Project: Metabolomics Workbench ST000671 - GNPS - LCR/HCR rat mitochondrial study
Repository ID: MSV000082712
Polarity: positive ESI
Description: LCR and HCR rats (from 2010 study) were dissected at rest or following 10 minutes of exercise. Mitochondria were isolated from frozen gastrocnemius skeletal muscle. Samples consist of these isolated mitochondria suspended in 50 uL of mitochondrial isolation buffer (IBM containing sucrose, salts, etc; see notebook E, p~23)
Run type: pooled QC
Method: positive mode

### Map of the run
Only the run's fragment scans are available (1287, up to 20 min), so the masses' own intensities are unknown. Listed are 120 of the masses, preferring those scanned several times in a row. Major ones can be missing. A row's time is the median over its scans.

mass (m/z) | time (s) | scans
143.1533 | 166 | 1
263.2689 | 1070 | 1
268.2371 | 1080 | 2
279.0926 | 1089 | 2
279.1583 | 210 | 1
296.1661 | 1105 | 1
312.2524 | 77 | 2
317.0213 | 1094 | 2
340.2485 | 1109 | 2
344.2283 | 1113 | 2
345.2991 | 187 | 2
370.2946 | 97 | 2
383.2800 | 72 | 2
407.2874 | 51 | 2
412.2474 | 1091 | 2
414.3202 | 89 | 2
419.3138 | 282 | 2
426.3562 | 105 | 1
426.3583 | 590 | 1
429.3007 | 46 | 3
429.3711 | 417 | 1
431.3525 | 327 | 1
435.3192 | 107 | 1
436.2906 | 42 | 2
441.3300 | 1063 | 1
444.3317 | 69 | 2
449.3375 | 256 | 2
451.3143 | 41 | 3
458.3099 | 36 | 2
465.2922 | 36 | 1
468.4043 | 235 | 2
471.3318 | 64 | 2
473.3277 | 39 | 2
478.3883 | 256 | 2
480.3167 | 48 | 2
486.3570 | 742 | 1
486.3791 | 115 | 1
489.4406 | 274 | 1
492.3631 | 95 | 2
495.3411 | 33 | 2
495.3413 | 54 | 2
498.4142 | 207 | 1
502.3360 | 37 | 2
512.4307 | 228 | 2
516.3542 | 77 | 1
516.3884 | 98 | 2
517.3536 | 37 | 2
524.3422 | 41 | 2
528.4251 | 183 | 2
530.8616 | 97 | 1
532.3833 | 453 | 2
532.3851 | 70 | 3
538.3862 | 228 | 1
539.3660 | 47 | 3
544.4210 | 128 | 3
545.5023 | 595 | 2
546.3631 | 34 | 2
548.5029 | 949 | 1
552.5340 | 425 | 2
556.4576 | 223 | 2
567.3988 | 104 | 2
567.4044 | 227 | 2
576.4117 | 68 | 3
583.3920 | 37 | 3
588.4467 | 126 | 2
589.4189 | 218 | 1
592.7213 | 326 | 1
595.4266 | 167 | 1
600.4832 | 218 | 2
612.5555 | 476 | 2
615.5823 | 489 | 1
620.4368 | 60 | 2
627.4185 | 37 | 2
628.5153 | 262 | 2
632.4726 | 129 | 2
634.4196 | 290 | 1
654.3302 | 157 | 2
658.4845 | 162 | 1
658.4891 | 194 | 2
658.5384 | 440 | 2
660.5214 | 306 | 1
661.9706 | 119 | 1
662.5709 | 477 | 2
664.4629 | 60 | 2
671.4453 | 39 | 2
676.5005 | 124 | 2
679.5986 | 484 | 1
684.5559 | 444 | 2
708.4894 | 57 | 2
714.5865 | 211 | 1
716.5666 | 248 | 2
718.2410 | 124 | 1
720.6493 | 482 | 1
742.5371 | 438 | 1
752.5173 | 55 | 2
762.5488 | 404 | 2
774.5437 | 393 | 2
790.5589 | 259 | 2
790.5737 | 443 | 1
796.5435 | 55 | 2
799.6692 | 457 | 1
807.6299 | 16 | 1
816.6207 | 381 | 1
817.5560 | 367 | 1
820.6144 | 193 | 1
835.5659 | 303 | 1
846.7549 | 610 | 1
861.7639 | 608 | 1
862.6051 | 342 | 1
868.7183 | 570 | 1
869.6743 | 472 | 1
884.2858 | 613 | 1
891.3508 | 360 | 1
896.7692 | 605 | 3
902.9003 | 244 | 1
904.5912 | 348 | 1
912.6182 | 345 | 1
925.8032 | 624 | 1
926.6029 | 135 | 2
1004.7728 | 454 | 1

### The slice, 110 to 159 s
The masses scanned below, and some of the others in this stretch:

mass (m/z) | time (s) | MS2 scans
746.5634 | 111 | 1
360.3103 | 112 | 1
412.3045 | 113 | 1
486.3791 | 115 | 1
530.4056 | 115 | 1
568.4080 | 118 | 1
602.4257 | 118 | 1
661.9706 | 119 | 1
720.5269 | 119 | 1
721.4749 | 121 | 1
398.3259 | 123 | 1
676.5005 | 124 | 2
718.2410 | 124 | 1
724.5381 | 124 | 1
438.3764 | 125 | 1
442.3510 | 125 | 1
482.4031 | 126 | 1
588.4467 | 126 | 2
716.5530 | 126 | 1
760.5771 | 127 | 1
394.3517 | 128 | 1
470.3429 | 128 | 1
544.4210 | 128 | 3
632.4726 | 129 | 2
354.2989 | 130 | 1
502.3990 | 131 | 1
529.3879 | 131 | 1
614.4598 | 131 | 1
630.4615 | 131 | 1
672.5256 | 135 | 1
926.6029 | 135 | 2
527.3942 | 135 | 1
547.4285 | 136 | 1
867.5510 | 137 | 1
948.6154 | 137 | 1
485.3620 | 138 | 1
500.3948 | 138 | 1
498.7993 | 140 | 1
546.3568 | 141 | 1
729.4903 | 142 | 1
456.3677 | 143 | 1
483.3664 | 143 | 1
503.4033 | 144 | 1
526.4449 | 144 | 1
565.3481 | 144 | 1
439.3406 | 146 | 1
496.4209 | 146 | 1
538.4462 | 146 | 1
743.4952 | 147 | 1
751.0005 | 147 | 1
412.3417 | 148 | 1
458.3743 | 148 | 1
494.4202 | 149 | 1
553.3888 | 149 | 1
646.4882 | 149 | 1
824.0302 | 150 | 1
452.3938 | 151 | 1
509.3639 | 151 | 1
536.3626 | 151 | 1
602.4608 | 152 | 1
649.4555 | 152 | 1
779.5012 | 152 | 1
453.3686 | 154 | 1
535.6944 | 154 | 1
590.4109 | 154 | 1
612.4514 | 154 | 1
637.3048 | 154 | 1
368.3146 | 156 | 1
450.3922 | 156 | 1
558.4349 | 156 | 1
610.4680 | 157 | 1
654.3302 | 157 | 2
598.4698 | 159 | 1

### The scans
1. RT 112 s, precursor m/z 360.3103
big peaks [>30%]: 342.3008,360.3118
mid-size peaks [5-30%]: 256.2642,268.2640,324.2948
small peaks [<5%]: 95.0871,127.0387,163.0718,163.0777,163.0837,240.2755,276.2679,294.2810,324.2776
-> Assigned product ions: 342.3008 C20H40NO3+, 294.2810 C19H36NO+, 276.2679 C19H34N+, 268.2640 C17H34NO+, 256.2642 C16H34NO+, 127.0387 C6H7O3+. Ion formula C20H42NO4+; adduct and structure open.
Structure candidates for C20H41NO4 [M+H]+, most likely first: 2-(hydroxymethyl)-1-tetradecylpiperidine-3,4,5-triol, CCCCCCCCCCCCCCN1CC(O)C(O)C(O)C1CO 0.16; CCCCCCCCCCCCCCC(O)C1NC(CO)C(O)C1O 0.04; not listed 0.80

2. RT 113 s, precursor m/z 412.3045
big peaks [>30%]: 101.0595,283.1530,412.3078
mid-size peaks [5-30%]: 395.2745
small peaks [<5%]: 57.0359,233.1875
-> Ranked ion formulas (unconfirmed): C23H42NO5+ 0.83. The first would be C23H38O5 as [M+NH4]+.

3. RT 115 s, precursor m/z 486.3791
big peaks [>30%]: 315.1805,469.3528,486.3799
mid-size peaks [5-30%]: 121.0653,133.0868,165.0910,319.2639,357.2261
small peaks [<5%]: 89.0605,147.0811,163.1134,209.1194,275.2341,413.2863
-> Likely formula C27H48O6 ([M+NH4]+, ion C27H52NO6+). Likely class: Benzene and substituted derivatives.
Structure candidates for C27H48O6 [M+NH4]+, most likely first: CC(C)c1cc(C(C)(C)CC(C)(C)C)ccc1OCCOCCOCCOCCOCCO (in silico) 0.11; not listed 0.89

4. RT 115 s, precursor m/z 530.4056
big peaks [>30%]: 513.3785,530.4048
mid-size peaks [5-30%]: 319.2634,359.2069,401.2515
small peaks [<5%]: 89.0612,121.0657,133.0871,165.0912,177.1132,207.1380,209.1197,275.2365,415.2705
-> Likely formula C29H52O7 ([M+NH4]+, ion C29H56NO7+). Likely class: Benzene and substituted derivatives.

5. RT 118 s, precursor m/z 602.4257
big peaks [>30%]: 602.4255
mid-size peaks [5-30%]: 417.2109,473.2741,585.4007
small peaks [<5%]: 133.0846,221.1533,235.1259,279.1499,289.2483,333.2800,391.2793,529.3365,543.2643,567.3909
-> Precursor loses NH3 to 585.4007, H2O + NH3 to 567.3909.

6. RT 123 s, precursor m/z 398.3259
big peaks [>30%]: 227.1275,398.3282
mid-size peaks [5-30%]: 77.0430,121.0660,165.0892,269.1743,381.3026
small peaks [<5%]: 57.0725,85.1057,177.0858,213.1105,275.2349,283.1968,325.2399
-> Ranked ion formulas (unconfirmed): C23H44NO4+ 0.87.

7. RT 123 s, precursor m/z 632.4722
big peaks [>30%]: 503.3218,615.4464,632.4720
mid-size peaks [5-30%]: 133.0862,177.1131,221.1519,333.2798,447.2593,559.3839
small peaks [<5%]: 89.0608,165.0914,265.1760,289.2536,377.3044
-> Precursor loses NH3 to 615.4464. Best ion formula, uncertain: C34H66NO9+. Likely class: Benzene and substituted derivatives.
Structure candidates for C34H62O9 [M+NH4]+, most likely first: CC(C)(C)CC(C)(C)c1ccc(OCCOCCOCCOCCOCCOCCOCCOCCO)c(C(C)(C)C)c1 (in silico) 0.10; CC(C)(C)c1ccc(OCCOCCOCCOCCOCCOCCOCCOCCO)c(C(C)(C)C)c1C(C)(C)C 0.07; CC(C)(C)c1cc(C(C)(C)C)c(OCCOCCOCCOCCOCCOCCOCCOCCO)c(C(C)(C)C)c1 (in silico) 0.03; not listed 0.80

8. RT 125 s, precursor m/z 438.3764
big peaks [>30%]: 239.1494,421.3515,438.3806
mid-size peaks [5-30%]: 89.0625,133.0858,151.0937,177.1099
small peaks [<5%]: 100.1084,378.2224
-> Assigned product ions: 421.3515 C23H49O6+, 239.1494 C10H23O6+. Likely formula C23H48O6 ([M+NH4]+, ion C23H52NO6+).
Structure candidates for C23H48O6 [M+NH4]+, most likely first: 2-[2-[2-[2-(2-tridecoxyethoxy)ethoxy]ethoxy]ethoxy]ethanol, CCCCCCCCCCCCCOCCOCCOCCOCCOCCO 0.20; CCCCCCCCCCCC(C)OCCOCCOCCOCCOCCO (in silico) 0.08; CC(C)CC(C)CCCC(C)CCOCCOCCOCCOCCOCCO 0.03; not listed 0.69

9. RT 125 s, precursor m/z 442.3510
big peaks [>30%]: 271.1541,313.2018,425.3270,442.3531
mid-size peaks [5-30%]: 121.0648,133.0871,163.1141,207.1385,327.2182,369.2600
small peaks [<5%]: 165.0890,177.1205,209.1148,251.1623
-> Likely formula C25H44O5 ([M+NH4]+, ion C25H48NO5+). Likely class: Benzene and substituted derivatives.

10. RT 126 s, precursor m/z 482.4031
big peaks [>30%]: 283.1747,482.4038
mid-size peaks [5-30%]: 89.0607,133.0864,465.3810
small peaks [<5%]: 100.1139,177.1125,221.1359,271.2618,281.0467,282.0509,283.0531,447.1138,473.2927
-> By mass alone: 133.0864 C6H13O3+, 89.0607 C4H9O2+.

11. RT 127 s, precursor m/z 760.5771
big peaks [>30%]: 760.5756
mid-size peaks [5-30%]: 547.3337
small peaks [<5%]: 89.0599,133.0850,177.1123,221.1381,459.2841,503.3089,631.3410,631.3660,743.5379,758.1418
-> [M+NH4]+ of C38H78O13; a weak lead is CCCCCCCCCCCCCCOCCOCCOCCOCCOCCOCCOCCOCCOCCOCCOCCOCCO or something close to it.

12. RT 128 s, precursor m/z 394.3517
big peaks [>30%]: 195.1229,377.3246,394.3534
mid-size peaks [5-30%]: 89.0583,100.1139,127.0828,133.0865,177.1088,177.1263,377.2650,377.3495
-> Likely formula C21H44O5 ([M+NH4]+, ion C21H48NO5+). Likely class: Organooxygen compounds.
Structure candidates for C21H44O5 [M+NH4]+, most likely first: 2-[2-[2-(2-tridecoxyethoxy)ethoxy]ethoxy]ethanol, CCCCCCCCCCCCCOCCOCCOCCOCCO 0.26; 2-[2-[2-[2-(11-methyldodecoxy)ethoxy]ethoxy]ethoxy]ethanol, CC(C)CCCCCCCCCCOCCOCCOCCOCCO 0.03; not listed 0.71

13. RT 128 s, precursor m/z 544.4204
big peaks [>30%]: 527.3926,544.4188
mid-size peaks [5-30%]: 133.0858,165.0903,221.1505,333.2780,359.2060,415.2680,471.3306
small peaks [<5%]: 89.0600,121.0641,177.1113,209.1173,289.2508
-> Likely formula C30H54O7 ([M+NH4]+, ion C30H58NO7+). Likely class: Benzene and substituted derivatives.
Structure candidates for C30H54O7 [M+NH4]+, most likely first: CC(C)(C)CC(C)(C)c1ccc(OCCOCCOCCOCCOCCOCCO)c(C(C)(C)C)c1 (in silico) 0.11; not listed 0.89

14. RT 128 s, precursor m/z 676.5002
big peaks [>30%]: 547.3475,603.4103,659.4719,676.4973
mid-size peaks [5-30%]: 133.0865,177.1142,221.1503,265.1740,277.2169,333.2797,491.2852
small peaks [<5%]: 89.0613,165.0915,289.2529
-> Likely formula C36H66O10 ([M+NH4]+, ion C36H70NO10+). Likely class: Benzene and substituted derivatives.

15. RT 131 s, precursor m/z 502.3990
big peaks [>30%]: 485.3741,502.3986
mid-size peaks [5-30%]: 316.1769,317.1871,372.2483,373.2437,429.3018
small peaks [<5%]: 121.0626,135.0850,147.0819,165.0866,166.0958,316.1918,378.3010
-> Precursor loses NH3 to 485.3741. Ranked ion formulas (unconfirmed): C30H52N3O3+ 0.80.

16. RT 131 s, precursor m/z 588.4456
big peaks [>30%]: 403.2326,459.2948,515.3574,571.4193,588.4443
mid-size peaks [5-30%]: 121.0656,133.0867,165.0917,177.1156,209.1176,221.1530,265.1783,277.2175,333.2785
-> Ion formula C32H62NO8+; adduct and structure open. Likely class: Benzene and substituted derivatives.

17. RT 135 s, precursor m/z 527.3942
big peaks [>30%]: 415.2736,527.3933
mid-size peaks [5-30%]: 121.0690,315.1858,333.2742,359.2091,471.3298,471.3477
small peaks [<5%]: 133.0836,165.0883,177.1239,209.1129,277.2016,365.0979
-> Best ion formula, uncertain: C30H55O7+. Another ion of the same compound would help confirm this.

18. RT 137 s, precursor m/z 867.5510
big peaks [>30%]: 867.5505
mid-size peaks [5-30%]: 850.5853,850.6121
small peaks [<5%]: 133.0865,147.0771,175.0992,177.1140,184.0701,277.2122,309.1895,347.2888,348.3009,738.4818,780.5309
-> By mass alone: 133.0865 C6H13O3+.

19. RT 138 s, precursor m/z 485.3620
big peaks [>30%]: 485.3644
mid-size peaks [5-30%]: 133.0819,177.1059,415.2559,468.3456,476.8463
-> Best ion formula, uncertain: C31H49O4+.

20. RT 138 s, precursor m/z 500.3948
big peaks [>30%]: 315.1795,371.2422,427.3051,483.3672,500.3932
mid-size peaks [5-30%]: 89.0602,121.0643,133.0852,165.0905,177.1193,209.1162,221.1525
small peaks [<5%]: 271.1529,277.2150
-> Likely formula C28H50O6 ([M+NH4]+, ion C28H54NO6+). Likely class: Benzene and substituted derivatives.

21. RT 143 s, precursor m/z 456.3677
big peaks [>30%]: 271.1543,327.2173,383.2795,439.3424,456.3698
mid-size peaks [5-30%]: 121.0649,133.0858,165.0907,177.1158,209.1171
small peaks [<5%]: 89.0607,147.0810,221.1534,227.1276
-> Likely formula C26H46O5 ([M+NH4]+, ion C26H50NO5+). Likely class: Benzene and substituted derivatives.

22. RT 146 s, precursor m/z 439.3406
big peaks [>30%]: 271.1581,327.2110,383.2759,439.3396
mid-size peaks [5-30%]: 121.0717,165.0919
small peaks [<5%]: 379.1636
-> Elutes with scan 21, and together they fit one molecule, C26H46O5, as [M+NH4]+ there and [M+H]+ here. So this ion is probably C26H47O5+.

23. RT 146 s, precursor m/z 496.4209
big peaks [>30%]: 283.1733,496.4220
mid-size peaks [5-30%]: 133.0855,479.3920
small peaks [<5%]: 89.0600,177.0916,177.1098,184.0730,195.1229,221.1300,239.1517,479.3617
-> Likely formula C26H54O7 ([M+NH4]+, ion C26H58NO7+).

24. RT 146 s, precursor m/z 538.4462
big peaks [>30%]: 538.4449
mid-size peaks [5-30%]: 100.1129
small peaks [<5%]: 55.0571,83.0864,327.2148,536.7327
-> By mass alone: 100.1129 C6H14N+, 83.0864 C6H11+. Ranked ion formulas (unconfirmed): C32H60NO5+ 0.70.

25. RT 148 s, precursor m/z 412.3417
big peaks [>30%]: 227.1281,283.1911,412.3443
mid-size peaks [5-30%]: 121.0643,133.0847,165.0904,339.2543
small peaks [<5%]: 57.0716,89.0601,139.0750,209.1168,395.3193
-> Fragment formulas: 339.2543 C20H35O4+, 283.1911 C16H27O4+, 227.1281 C12H19O4+, 165.0904 C10H13O2+, 121.0643 C8H9O+. Likely formula C24H42O4 ([M+NH4]+, ion C24H46NO4+).
Structure candidates for C24H42O4 [M+NH4]+, most likely first: 2-[2-(2-dodecoxyethoxy)ethoxy]ethoxybenzene, CCCCCCCCCCCCOCCOCCOCCOc1ccccc1 0.26; not listed 0.74

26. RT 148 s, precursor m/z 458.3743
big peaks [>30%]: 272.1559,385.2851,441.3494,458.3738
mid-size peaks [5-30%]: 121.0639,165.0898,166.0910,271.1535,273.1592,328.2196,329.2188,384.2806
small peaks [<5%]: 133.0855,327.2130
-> Precursor loses NH3 to 441.3494.

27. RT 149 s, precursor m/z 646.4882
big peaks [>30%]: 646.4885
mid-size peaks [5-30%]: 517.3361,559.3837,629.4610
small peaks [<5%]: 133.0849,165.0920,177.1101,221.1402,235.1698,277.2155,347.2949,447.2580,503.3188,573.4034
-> Likely formula C35H64O9 ([M+NH4]+, ion C35H68NO9+). Likely class: Benzene and substituted derivatives.

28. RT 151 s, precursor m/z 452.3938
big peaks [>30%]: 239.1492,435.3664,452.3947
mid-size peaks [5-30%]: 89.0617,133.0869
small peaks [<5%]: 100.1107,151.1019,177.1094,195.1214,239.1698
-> Likely formula C24H50O6 ([M+NH4]+, ion C24H54NO6+). Likely class: Organooxygen compounds.
Structure candidates for C24H50O6 [M+NH4]+, most likely first: CCCCCCCCCCCCCCOCCOCCOCCOCCOCCO 0.43; CCCCCCCCCCCCC(C)OCCOCCOCCOCCOCCO (in silico) 0.05; not listed 0.52

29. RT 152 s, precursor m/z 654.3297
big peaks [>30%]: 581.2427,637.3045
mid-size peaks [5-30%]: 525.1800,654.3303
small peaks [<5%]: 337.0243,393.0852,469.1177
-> Precursor loses NH3 to 637.3045. Fragments: 637.3045 C33H51O8P2+, 581.2427 C29H43O8P2+, 525.1800 C25H35O8P2+. [M+NH4]+ of C33H50O8P2; best candidate, uncertain: CC(C)(C)c1ccc(OP2(=O)OCC3(CO2)COP(=O)(Oc2ccc(C(C)(C)C)cc2C(C)(C)C)OC3)c(C(C)(C)C)c1.
Structure candidates for C33H50O8P2 [M+NH4]+, most likely first: CC(C)(C)c1ccc(OP2(=O)OCC3(CO2)COP(=O)(Oc2ccc(C(C)(C)C)cc2C(C)(C)C)OC3)c(C(C)(C)C)c1 0.63; not listed 0.37

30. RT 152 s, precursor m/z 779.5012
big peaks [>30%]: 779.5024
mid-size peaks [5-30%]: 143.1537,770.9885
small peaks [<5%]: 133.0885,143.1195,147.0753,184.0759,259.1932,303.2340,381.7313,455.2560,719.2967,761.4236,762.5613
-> By mass alone: 143.1537 C8H19N2+.

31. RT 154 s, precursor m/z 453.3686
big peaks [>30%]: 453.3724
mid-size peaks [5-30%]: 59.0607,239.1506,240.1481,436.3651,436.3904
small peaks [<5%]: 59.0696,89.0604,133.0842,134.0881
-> By mass alone: 89.0604 C4H9O2+, 59.0607 C2H7N2+.

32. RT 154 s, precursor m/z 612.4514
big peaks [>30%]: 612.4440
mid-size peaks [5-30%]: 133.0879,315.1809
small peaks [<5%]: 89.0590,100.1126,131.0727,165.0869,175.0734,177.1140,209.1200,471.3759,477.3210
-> By mass alone: 100.1126 C6H14N+, 89.0590 C4H9O2+.

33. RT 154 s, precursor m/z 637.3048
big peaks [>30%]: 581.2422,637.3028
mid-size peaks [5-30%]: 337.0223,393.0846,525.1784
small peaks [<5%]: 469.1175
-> Comes out with scan 29, and together they fit one molecule, C33H50O8P2, as [M+NH4]+ there and [M+H]+ here. That would make the ion C33H51O8P2+.

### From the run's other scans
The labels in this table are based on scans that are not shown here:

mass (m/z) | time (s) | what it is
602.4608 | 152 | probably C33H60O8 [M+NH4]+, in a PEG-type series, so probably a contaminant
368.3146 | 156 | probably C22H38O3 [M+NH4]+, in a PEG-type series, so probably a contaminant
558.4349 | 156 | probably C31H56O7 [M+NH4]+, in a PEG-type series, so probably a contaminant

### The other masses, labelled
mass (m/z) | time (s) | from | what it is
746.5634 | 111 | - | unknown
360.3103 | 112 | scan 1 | C20H42NO4+
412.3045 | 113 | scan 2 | unknown
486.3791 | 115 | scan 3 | probably C27H48O6 [M+NH4]+, in a PEG-type series, so probably a contaminant
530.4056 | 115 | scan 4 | probably C29H52O7 [M+NH4]+, in a PEG-type series, so probably a contaminant
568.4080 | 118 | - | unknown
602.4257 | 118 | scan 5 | unknown
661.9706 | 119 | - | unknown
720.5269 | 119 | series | probably a PEG-type polymer or detergent, in a series 44.026 Da apart in neutral mass
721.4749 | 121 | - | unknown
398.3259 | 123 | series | probably a PEG-type polymer or detergent, in a series 44.026 Da apart in neutral mass
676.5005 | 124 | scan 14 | probably C36H66O10 [M+NH4]+, in a PEG-type series, so probably a contaminant
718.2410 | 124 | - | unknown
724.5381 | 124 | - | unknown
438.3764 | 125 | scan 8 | probably C23H48O6 [M+NH4]+
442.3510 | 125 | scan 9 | probably C25H44O5 [M+NH4]+, in a PEG-type series, so probably a contaminant
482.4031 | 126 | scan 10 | unknown
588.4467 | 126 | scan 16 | C32H62NO8+, in a PEG-type series, so probably a contaminant
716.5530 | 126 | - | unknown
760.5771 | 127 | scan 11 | tentatively CCCCCCCCCCCCCCOCCOCCOCCOCCOCCOCCOCCOCCOCCOCCOCCOCCO or an isomer, C38H78O13 [M+NH4]+, usually a lab contaminant
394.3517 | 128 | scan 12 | probably C21H44O5 [M+NH4]+
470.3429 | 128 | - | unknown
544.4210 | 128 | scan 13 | probably C30H54O7 [M+NH4]+, in a PEG-type series, so probably a contaminant
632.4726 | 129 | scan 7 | tentatively C34H66NO9+, in a PEG-type series, so probably a contaminant
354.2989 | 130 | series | probably a PEG-type polymer or detergent, in a series 44.026 Da apart in neutral mass
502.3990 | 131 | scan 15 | unknown
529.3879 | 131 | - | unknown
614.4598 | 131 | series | probably a PEG-type polymer or detergent, in a series 44.026 Da apart in neutral mass
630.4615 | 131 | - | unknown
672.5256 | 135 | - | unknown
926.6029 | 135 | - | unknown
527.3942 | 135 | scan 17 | tentatively C30H55O7+
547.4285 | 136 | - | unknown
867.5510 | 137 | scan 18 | unknown
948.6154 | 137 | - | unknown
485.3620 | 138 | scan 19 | tentatively C31H49O4+
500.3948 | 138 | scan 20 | probably C28H50O6 [M+NH4]+, in a PEG-type series, so probably a contaminant
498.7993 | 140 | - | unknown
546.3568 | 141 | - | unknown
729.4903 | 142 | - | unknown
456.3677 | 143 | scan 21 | probably C26H46O5 [M+NH4]+, in a PEG-type series, so probably a contaminant
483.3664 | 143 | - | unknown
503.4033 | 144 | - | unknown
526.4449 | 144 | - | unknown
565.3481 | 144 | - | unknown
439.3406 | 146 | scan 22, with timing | probably [M+H]+ of the molecule that gives 456.3677 (C26H46O5), in a PEG-type series, so probably a contaminant
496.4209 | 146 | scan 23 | probably C26H54O7 [M+NH4]+
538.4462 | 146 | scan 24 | unknown
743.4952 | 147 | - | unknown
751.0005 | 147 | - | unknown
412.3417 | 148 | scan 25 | probably C24H42O4 [M+NH4]+, in a PEG-type series, so probably a contaminant
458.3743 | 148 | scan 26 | unknown
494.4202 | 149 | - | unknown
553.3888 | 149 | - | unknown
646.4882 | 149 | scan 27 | probably C35H64O9 [M+NH4]+, in a PEG-type series, so probably a contaminant
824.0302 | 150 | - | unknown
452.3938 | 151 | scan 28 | probably C24H50O6 [M+NH4]+
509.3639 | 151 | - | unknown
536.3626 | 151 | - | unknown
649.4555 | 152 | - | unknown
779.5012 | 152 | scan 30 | unknown
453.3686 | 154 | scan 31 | unknown
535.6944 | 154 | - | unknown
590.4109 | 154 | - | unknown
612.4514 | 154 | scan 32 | unknown
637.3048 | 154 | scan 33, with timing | probably [M+H]+ of the molecule that gives 654.3302 (C33H50O8P2), usually a lab contaminant
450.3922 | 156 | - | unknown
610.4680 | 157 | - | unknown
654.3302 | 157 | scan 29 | tentatively CC(C)(C)c1ccc(OP2(=O)OCC3(CO2)COP(=O)(Oc2ccc(C(C)(C)C)cc2C(C)(C)C)OC3)c(C(C)(C)C)c1, C33H50O8P2 [M+NH4]+, usually a lab contaminant
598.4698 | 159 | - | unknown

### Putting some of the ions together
- At 143 s, 2 masses probably come from one molecule, C26H46O5, in a PEG-type series, so probably a contaminant: 456.3677 [M+NH4]+ and 439.3406 [M+H]+.
- At 157 s, 2 masses probably come from one molecule, tentatively CC(C)(C)c1ccc(OP2(=O)OCC3(CO2)COP(=O)(Oc2ccc(C(C)(C)C)cc2C(C)(C)C)OC3)c(C(C)(C)C)c1 (C33H50O8P2), usually a lab contaminant: 654.3302 [M+NH4]+ and 637.3048 [M+H]+.